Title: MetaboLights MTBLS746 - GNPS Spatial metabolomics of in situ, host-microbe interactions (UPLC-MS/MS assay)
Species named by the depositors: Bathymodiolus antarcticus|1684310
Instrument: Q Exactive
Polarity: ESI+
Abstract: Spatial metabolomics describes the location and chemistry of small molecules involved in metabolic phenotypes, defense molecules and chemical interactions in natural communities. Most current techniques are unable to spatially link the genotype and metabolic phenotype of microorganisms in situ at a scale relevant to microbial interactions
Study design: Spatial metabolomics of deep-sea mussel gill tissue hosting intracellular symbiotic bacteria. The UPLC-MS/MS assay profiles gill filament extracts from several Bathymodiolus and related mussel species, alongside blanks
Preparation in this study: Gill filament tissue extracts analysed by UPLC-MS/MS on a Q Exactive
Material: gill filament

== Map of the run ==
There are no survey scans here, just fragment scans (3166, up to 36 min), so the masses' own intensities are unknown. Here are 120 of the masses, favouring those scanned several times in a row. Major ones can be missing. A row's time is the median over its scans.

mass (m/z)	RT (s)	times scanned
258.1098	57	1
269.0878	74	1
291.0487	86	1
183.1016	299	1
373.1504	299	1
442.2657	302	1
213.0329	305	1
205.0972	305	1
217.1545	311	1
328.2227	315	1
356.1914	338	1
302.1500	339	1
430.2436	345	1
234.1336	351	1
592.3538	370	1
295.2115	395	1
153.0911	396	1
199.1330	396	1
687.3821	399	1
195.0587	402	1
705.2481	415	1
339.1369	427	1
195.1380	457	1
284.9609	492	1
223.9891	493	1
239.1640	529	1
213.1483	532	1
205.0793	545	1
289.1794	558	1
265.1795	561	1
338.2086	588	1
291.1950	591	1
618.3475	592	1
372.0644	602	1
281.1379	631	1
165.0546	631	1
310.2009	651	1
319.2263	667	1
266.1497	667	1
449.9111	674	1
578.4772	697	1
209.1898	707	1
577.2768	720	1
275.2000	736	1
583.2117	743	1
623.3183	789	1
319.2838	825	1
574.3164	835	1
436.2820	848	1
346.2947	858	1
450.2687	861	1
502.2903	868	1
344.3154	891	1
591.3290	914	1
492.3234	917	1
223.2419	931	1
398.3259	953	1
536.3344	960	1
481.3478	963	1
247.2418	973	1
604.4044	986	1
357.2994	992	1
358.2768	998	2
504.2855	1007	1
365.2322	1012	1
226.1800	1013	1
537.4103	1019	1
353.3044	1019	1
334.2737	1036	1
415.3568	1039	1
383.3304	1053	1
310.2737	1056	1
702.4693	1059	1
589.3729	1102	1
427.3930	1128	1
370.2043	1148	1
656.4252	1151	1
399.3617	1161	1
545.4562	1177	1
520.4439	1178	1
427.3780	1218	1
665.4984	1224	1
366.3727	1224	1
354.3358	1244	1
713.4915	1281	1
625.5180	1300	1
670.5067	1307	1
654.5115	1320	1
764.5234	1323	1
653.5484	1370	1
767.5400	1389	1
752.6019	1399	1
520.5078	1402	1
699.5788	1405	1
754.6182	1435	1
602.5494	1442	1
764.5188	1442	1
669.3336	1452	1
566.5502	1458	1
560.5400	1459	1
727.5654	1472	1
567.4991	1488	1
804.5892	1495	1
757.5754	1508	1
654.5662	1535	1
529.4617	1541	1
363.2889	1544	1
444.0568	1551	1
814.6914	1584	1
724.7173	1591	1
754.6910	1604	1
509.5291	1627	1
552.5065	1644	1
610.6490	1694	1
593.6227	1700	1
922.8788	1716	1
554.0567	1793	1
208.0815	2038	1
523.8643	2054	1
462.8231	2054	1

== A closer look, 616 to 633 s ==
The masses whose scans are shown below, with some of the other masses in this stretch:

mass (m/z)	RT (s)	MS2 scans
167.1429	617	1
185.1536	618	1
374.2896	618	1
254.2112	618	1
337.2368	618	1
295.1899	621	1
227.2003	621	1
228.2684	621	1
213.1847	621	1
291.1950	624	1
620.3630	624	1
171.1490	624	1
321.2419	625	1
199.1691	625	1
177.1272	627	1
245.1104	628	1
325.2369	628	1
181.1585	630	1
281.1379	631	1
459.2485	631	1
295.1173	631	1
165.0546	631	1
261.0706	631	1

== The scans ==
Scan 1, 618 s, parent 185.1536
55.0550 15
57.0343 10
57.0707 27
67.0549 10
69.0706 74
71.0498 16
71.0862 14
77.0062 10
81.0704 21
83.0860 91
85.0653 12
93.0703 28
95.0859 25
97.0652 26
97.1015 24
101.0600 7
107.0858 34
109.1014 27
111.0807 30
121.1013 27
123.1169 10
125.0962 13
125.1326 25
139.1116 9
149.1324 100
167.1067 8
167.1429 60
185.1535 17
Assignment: Likely delta-Undecalactone, CCCCCCC1CCCC(=O)O1 or a close isomer (C11H20O2, [M+H]+).
Possible structures (probability): delta-Undecalactone, CCCCCCC1CCCC(=O)O1 as [M+H]+ (31%); 11-hydroxyundecanoic acid, O=C(O)CCCCCCCCCCO as [M+H-H2O]+ (6%); CCCCCCC1(C)CCC(=O)O1 as [M+H]+ (4%); none of these (59%)
Peaks: 55.0550 = C4H7+; 57.0343 = C3H5O+; 57.0707 = C4H9+; 67.0549 = C5H7+; 69.0706 = C5H9+; 71.0498 = C4H7O+; 71.0862 = C5H11+; 81.0704 = C6H9+; 83.0860 = C6H11+; 85.0653 = C5H9O+; 93.0703 = C7H9+; 95.0859 = C7H11+; 97.0652 = C6H9O+; 97.1015 = C7H13+; 101.0600 = C5H9O2+; 107.0858 = C8H11+; 109.1014 = C8H13+; 111.0807 = C7H11O+; 121.1013 = C9H13+; 123.1169 = C9H15+; 125.0962 = C8H13O+; 125.1326 = C9H17+; 139.1116 = C9H15O+; 149.1324 = C11H17+; 167.1429 = C11H19O+; 185.1535 = precursor

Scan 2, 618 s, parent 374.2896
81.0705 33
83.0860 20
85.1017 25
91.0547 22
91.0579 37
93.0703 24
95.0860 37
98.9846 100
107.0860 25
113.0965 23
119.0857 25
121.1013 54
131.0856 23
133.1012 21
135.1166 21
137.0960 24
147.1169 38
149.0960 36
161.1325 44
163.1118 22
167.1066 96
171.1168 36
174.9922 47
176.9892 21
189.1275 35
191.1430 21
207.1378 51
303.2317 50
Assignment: Ion formula probably C20H40NO5+.
Possible structures for C20H36O5 [M+NH4]+ (probability): 13,14-dihydro Prostaglandin E1, CCCCCC(O)CCC1C(O)CC(=O)C1CCCCCCC(=O)O (10%); none of these (90%)
Peaks: 81.0705 = C6H9+; 83.0860 = C6H11+; 85.1017 = C6H13+; 91.0547 = C7H7+; 93.0703 = C7H9+; 95.0860 = C7H11+; 107.0860 = C8H11+; 113.0965 = C7H13O+; 119.0857 = C9H11+; 121.1013 = C9H13+; 131.0856 = C10H11+; 133.1012 = C10H13+; 135.1166 = C10H15+; 137.0960 = C9H13O+; 147.1169 = C11H15+; 149.0960 = C10H13O+; 161.1325 = C12H17+; 163.1118 = C11H15O+; 167.1066 = C10H15O2+; 171.1168 = C13H15+; 189.1275 = C13H17O+; 191.1430 = C13H19O+; 303.2317 = C20H31O2+

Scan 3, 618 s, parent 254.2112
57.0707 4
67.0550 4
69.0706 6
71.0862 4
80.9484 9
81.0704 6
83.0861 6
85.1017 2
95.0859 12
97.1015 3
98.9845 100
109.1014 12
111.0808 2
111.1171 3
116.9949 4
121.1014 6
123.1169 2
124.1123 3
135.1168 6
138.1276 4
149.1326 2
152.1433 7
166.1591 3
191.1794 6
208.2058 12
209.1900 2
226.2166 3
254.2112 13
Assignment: Ion formula C15H28NO2+; adduct and structure open. Much of the strong signal is not assigned to this ion.

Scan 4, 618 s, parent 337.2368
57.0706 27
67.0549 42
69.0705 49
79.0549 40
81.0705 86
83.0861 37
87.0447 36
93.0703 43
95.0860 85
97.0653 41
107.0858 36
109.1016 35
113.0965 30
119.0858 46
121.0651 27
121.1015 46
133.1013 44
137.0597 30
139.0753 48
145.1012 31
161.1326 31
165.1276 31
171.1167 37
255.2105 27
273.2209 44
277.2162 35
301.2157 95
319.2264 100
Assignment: Ion C20H33O4+, likely [M+H]+ of C20H32O4; structure open.
Possible structures for C20H32O4 [M+H]+ (probability): PGB1, CCCCCC(O)C=CC1=C(CCCCCCC(=O)O)C(=O)CC1 (15%); none of these (85%)
Peaks: 57.0706 = C4H9+; 67.0549 = C5H7+; 69.0705 = C5H9+; 79.0549 = C6H7+; 81.0705 = C6H9+; 83.0861 = C6H11+; 87.0447 = C4H7O2+; 93.0703 = C7H9+; 95.0860 = C7H11+; 97.0653 = C6H9O+; 107.0858 = C8H11+; 109.1016 = C8H13+; 113.0965 = C7H13O+; 119.0858 = C9H11+; 121.0651 = C8H9O+; 121.1015 = C9H13+; 133.1013 = C10H13+; 137.0597 = C8H9O2+; 139.0753 = C8H11O2+; 145.1012 = C11H13+; 161.1326 = C12H17+; 165.1276 = C11H17O+; 171.1167 = C13H15+; 255.2105 = C19H27+; 277.2162 = C18H29O2+

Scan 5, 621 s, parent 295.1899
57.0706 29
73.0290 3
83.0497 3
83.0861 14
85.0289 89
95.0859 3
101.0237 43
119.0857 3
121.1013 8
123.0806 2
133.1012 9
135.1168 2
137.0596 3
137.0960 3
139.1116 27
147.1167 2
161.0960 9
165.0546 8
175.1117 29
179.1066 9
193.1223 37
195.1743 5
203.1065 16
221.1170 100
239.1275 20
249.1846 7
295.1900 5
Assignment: Ion C17H27O4+, likely [M+H]+ of C17H26O4; structure open.
Peaks: 57.0706 = C4H9+; 83.0861 = C6H11+; 85.0289 = C4H5O2+; 101.0237 = C4H5O3+; 121.1013 = C9H13+; 133.1012 = C10H13+; 139.1116 = C9H15O+; 161.0960 = C11H13O+; 165.0546 = C9H9O3+; 175.1117 = C12H15O+; 179.1066 = C11H15O2+; 193.1223 = C12H17O2+; 195.1743 = C13H23O+; 221.1170 = C13H17O3+; 239.1275 = C13H19O4+; 249.1846 = C16H25O2+; 295.1900 = precursor

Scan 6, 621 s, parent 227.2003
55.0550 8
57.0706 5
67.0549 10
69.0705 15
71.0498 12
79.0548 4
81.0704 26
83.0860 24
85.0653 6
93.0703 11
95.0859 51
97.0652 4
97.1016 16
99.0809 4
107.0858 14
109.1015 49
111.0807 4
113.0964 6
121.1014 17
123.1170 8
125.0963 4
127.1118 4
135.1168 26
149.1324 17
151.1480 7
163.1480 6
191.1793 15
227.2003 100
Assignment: Ion C14H27O2+, likely [M+H]+ of C14H26O2; structure open.
Possible structures for C14H26O2 [M+H]+ (probability): oxacyclopentadecan-8-one, O=C1CCCCCCCOCCCCCC1 (6%); 14-hydroxytetradec-9-en-2-one, CC(=O)CCCCCCC=CCCCCO (5%); tetradeca-5,9-diene-1,14-diol, OCCCCC=CCCC=CCCCCO (4%); none of these (85%)
Peaks: 55.0550 = C4H7+; 57.0706 = C4H9+; 67.0549 = C5H7+; 69.0705 = C5H9+; 71.0498 = C4H7O+; 79.0548 = C6H7+; 81.0704 = C6H9+; 83.0860 = C6H11+; 85.0653 = C5H9O+; 93.0703 = C7H9+; 95.0859 = C7H11+; 97.0652 = C6H9O+; 97.1016 = C7H13+; 99.0809 = C6H11O+; 107.0858 = C8H11+; 109.1015 = C8H13+; 111.0807 = C7H11O+; 113.0964 = C7H13O+; 121.1014 = C9H13+; 123.1170 = C9H15+; 125.0963 = C8H13O+; 127.1118 = C8H15O+; 149.1324 = C11H17+; 151.1480 = C11H19+; 163.1480 = C12H19+; 191.1793 = C14H23+; 227.2003 = precursor

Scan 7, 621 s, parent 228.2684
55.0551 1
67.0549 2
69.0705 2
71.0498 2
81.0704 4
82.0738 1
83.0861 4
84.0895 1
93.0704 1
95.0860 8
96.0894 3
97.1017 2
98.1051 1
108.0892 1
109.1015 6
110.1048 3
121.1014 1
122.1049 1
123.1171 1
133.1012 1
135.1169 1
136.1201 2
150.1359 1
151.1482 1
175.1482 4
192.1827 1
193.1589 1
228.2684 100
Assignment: Ion formula C15H34N+; adduct and structure open.

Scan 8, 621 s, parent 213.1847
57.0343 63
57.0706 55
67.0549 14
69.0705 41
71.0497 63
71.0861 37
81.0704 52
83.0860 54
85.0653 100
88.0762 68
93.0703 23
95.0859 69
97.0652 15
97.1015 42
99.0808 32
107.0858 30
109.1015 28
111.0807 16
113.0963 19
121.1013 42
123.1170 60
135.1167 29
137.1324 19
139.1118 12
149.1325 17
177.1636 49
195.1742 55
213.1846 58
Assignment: Ion C13H25O2+, likely [M+H]+ of C13H24O2; structure open.
Possible structures for C13H24O2 [M+H]+ (probability): CCCCC(=O)CCCCCCC(C)=O (in silico) (7%); none of these (93%)
Peaks: 57.0343 = C3H5O+; 57.0706 = C4H9+; 67.0549 = C5H7+; 69.0705 = C5H9+; 71.0497 = C4H7O+; 71.0861 = C5H11+; 81.0704 = C6H9+; 83.0860 = C6H11+; 85.0653 = C5H9O+; 93.0703 = C7H9+; 95.0859 = C7H11+; 97.0652 = C6H9O+; 97.1015 = C7H13+; 99.0808 = C6H11O+; 107.0858 = C8H11+; 109.1015 = C8H13+; 111.0807 = C7H11O+; 113.0963 = C7H13O+; 123.1170 = C9H15+; 135.1167 = C10H15+; 137.1324 = C10H17+; 139.1118 = C9H15O+; 149.1325 = C11H17+; 177.1636 = C13H21+; 195.1742 = C13H23O+; 213.1846 = precursor

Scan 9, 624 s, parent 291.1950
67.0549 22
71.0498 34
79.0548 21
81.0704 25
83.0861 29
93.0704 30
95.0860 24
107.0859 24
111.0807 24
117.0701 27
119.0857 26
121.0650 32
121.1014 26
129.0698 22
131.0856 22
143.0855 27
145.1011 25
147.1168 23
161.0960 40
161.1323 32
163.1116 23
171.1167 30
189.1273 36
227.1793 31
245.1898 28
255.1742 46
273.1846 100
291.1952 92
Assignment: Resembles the [M+H-H2O]+ spectrum of 12,15-dihydroxy-7-methyl-8-oxabicyclo[11.3.0]hexadeca-2,10-dien-9-one (CC1CCCC=CC2CC(O)CC2C(O)C=CC(=O)O1, m/z 263.1642); the precursor differs by +C2H4. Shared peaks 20, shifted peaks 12. That gives C18H27O3+. Treat the relationship as a lead only.
Peaks: 67.0549 = C5H7+; 79.0548 = C6H7+; 81.0704 = C6H9+; 83.0861 = C6H11+; 93.0704 = C7H9+; 95.0860 = C7H11+; 107.0859 = C8H11+; 117.0701 = C9H9+; 119.0857 = C9H11+; 121.1014 = C9H13+; 129.0698 = C10H9+; 131.0856 = C10H11+; 143.0855 = C11H11+; 145.1011 = C11H13+; 147.1168 = C11H15+; 161.0960 = C11H13O+; 161.1323 = C12H17+; 171.1167 = C13H15+; 227.1793 = C17H23+; 245.1898 = C17H25O+; 255.1742 = C18H23O+; 273.1846 = C18H25O2+; 291.1952 = precursor

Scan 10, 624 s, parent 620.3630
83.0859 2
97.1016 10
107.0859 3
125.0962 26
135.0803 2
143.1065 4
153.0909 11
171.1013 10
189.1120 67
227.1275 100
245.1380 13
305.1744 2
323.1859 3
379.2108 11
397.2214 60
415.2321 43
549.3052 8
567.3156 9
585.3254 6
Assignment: Ion formula probably C30H54NO12+.
Peaks: 97.1016 = C7H13+; 125.0962 = C8H13O+; 153.0909 = C9H13O2+; 171.1013 = C9H15O3+; 189.1120 = C9H17O4+; 227.1275 = C12H19O4+; 245.1380 = C12H21O5+

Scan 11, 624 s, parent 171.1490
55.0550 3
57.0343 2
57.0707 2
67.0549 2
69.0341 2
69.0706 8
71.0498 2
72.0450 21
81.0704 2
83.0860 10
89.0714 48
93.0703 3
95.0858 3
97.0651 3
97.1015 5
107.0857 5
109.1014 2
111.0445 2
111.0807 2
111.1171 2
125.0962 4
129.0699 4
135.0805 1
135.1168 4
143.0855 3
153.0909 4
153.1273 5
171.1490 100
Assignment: Tentatively 3-Cyclohexyl-1,1-dimethylurea, CN(C)C(=O)NC1CCCCC1 or a related isomer (C9H18N2O, [M+H]+).
Possible structures for C9H18N2O [M+H]+ (probability): 3-Cyclohexyl-1,1-dimethylurea, CN(C)C(=O)NC1CCCCC1 (29%); none of these (71%)
Peaks: 55.0550 = C4H7+; 57.0343 = C3H5O+; 57.0707 = C4H9+; 69.0706 = C5H9+; 72.0450 = C3H6NO+; 81.0704 = C6H9+; 83.0860 = C6H11+; 89.0714 = C3H9N2O+; 93.0703 = C7H9+; 95.0858 = C7H11+; 97.0651 = C6H9O+; 97.1015 = C7H13+; 107.0857 = C8H11+; 111.0807 = C7H11O+; 125.0962 = C8H13O+; 171.1490 = precursor

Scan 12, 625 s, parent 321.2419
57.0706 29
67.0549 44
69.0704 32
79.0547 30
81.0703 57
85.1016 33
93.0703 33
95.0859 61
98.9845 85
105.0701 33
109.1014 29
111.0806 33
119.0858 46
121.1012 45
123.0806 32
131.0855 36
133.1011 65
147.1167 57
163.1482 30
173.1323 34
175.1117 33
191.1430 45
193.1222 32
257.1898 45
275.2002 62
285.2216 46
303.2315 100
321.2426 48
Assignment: Ion formula C20H33O3+; adduct and structure open.
Possible structures (probability): CCCCCC(O)C#CC=CCCC1CC1CCCCC(=O)O as [M+H]+ (4%); 11-Deoxy-PGE1, CCCCCC(O)C=CC1CCC(=O)C1CCCCCCC(=O)O as [M+H-H2O]+ (3%); none of these (93%)
Peaks: 57.0706 = C4H9+; 67.0549 = C5H7+; 69.0704 = C5H9+; 79.0547 = C6H7+; 81.0703 = C6H9+; 85.1016 = C6H13+; 93.0703 = C7H9+; 95.0859 = C7H11+; 105.0701 = C8H9+; 109.1014 = C8H13+; 111.0806 = C7H11O+; 119.0858 = C9H11+; 121.1012 = C9H13+; 123.0806 = C8H11O+; 131.0855 = C10H11+; 133.1011 = C10H13+; 147.1167 = C11H15+; 163.1482 = C12H19+; 173.1323 = C13H17+; 175.1117 = C12H15O+; 191.1430 = C13H19O+; 193.1222 = C12H17O2+; 257.1898 = C18H25O+; 275.2002 = C18H27O2+; 285.2216 = C20H29O+; 321.2426 = precursor

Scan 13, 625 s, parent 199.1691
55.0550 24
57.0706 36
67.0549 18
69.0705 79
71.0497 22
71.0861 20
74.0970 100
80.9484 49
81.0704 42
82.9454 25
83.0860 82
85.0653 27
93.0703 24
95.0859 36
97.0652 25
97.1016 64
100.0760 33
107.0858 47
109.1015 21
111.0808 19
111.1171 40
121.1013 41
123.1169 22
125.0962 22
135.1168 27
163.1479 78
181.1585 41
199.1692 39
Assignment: Ion formula C12H23O2+; adduct and structure open.
Peaks: 55.0550 = C4H7+; 57.0706 = C4H9+; 67.0549 = C5H7+; 69.0705 = C5H9+; 71.0497 = C4H7O+; 71.0861 = C5H11+; 81.0704 = C6H9+; 83.0860 = C6H11+; 85.0653 = C5H9O+; 93.0703 = C7H9+; 95.0859 = C7H11+; 97.0652 = C6H9O+; 97.1016 = C7H13+; 107.0858 = C8H11+; 109.1015 = C8H13+; 111.0808 = C7H11O+; 111.1171 = C8H15+; 121.1013 = C9H13+; 123.1169 = C9H15+; 125.0962 = C8H13O+; 135.1168 = C10H15+; 163.1479 = C12H19+; 181.1585 = C12H21O+; 199.1692 = precursor

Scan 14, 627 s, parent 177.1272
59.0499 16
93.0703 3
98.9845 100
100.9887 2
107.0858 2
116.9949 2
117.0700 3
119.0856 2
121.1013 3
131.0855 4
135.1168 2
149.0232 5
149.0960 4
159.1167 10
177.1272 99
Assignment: Ion formula C12H17O+; adduct and structure open.

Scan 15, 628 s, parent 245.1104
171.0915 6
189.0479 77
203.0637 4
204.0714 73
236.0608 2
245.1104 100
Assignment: Ion C14H17N2S+, likely [M+H]+ of C14H16N2S; structure open. This scan alone may not settle the call.
Peaks: 171.0915 = C11H11N2+; 189.0479 = C10H9N2S+; 203.0637 = C11H11N2S+; 204.0714 = C11H12N2S+•; 245.1104 = precursor

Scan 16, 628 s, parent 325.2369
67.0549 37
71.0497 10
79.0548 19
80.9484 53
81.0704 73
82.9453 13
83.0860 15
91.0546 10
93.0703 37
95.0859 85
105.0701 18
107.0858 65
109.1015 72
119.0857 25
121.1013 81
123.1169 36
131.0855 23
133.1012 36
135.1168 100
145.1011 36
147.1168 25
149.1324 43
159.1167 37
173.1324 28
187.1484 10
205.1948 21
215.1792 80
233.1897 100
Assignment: Probably MG 16:3, C19H32O4, as [M+H]+.
Peaks: 67.0549 = C5H7+; 71.0497 = C4H7O+; 79.0548 = C6H7+; 81.0704 = C6H9+; 83.0860 = C6H11+; 91.0546 = C7H7+; 93.0703 = C7H9+; 95.0859 = C7H11+; 105.0701 = C8H9+; 107.0858 = C8H11+; 109.1015 = C8H13+; 119.0857 = C9H11+; 121.1013 = C9H13+; 123.1169 = C9H15+; 131.0855 = C10H11+; 133.1012 = C10H13+; 135.1168 = C10H15+; 145.1011 = C11H13+; 147.1168 = C11H15+; 149.1324 = C11H17+; 159.1167 = C12H15+; 173.1324 = C13H17+; 205.1948 = C15H25+; 215.1792 = C16H23+; 233.1897 = C16H25O+

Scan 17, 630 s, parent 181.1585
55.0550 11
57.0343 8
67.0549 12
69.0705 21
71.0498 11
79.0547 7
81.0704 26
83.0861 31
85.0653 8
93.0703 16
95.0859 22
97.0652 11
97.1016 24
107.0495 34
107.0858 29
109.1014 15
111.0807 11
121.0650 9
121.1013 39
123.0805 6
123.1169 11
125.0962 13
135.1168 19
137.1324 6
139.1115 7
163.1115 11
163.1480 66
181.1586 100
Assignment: Ion formula C12H21O+; adduct and structure open.
Peaks: 55.0550 = C4H7+; 57.0343 = C3H5O+; 67.0549 = C5H7+; 69.0705 = C5H9+; 71.0498 = C4H7O+; 79.0547 = C6H7+; 81.0704 = C6H9+; 83.0861 = C6H11+; 85.0653 = C5H9O+; 93.0703 = C7H9+; 95.0859 = C7H11+; 97.0652 = C6H9O+; 97.1016 = C7H13+; 107.0858 = C8H11+; 109.1014 = C8H13+; 111.0807 = C7H11O+; 121.1013 = C9H13+; 123.0805 = C8H11O+; 123.1169 = C9H15+; 125.0962 = C8H13O+; 135.1168 = C10H15+; 137.1324 = C10H17+; 139.1115 = C9H15O+; 163.1480 = C12H19+; 181.1586 = precursor

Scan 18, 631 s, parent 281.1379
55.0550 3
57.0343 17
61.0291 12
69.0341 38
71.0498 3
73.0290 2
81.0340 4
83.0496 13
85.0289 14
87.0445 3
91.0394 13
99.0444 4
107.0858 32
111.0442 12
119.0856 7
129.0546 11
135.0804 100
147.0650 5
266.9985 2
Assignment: Ion formula C15H21O5+; adduct and structure open.
Possible structures for C15H22O6 [M+H-H2O]+ (probability): Cc1ccc(C2OC(CO)C(O)C(C(O)CO)O2)cc1C (27%); Cc1ccc(C2OCC(O)C(C(O)C(O)CO)O2)cc1C (9%); Cc1ccc(C2OCC(O)C(C(O)C(O)CO)O2)c(C)c1 (7%); none of these (57%)
Peaks: 57.0343 = C3H5O+; 61.0291 = C2H5O2+; 69.0341 = C4H5O+; 81.0340 = C5H5O+; 83.0496 = C5H7O+; 85.0289 = C4H5O2+; 91.0394 = C3H7O3+; 107.0858 = C8H11+; 111.0442 = C6H7O2+; 119.0856 = C9H11+; 129.0546 = C6H9O3+; 135.0804 = C9H11O+; 147.0650 = C6H11O4+

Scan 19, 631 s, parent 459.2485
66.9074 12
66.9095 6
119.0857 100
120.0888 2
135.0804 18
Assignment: Fragments with one fitting formula: 135.0804 C9H11O+, 119.0857 C9H11+. Ranked ion formulas (unconfirmed): C25H35N2O6+ 0.42. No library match.

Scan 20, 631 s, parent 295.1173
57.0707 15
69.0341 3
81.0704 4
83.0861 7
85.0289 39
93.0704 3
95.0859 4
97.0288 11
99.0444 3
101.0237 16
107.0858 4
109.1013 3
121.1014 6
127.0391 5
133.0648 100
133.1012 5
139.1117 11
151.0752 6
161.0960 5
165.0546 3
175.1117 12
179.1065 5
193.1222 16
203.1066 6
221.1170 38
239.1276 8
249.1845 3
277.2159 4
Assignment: Ion formula C15H19O6+; adduct and structure open.
Peaks: 57.0707 = C4H9+; 83.0861 = C6H11+; 85.0289 = C4H5O2+; 97.0288 = C5H5O2+; 101.0237 = C4H5O3+; 107.0858 = C8H11+; 121.1014 = C9H13+; 127.0391 = C6H7O3+; 133.0648 = C9H9O+; 133.1012 = C10H13+; 139.1117 = C9H15O+; 151.0752 = C9H11O2+; 161.0960 = C11H13O+; 175.1117 = C12H15O+; 179.1065 = C11H15O2+; 193.1222 = C12H17O2+; 203.1066 = C13H15O2+; 221.1170 = C13H17O3+; 239.1276 = C13H19O4+

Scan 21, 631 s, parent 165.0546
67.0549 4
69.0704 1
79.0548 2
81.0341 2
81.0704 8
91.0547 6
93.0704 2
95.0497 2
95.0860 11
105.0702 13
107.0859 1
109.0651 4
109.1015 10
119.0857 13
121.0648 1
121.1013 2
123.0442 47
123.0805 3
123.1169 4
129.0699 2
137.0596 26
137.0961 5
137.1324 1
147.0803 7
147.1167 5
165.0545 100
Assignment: Ion formula probably C9H9O3+. This scan alone may not settle the call.
Peaks: 67.0549 = C5H7+; 81.0341 = C5H5O+; 81.0704 = C6H9+; 91.0547 = C7H7+; 109.0651 = C7H9O+; 123.0442 = C7H7O2+; 137.0596 = C8H9O2+; 165.0545 = precursor

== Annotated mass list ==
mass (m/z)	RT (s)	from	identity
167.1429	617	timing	probably [M+H-H2O]+ of the molecule that gives 185.1536 (likely delta-Undecalactone or an isomer)
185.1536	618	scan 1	likely delta-Undecalactone or an isomer, C11H20O2 [M+H]+
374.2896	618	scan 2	tentatively C20H40NO5+
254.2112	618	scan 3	probably C15H28NO2+ (the spectrum may be mixed)
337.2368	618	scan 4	probably C20H32O4 [M+H]+
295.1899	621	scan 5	probably C17H26O4 [M+H]+
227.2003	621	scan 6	probably C14H26O2 [M+H]+
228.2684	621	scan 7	probably C15H34N+
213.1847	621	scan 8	probably C13H24O2 [M+H]+
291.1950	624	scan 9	C18H27O3+
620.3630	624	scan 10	tentatively C30H54NO12+
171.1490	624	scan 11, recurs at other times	tentatively 3-Cyclohexyl-1,1-dimethylurea or an isomer, C9H18N2O [M+H]+ (perhaps background, or a peak's tail)
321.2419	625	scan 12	C20H33O3+
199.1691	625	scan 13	C12H23O2+
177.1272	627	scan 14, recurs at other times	probably C12H17O+ (perhaps background, or a peak's tail)
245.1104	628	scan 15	probably C14H16N2S [M+H]+
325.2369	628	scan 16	likely MG 16:3, C19H32O4 [M+H]+
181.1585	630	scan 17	C12H21O+
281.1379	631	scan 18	C15H21O5+
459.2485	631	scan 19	unknown
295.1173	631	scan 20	C15H19O6+
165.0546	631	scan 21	tentatively C9H9O3+
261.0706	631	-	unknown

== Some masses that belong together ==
- At 618 s, 2 masses probably come from one molecule, likely delta-Undecalactone or an isomer (C11H20O2): 185.1536 [M+H]+ and 167.1429 [M+H-H2O]+.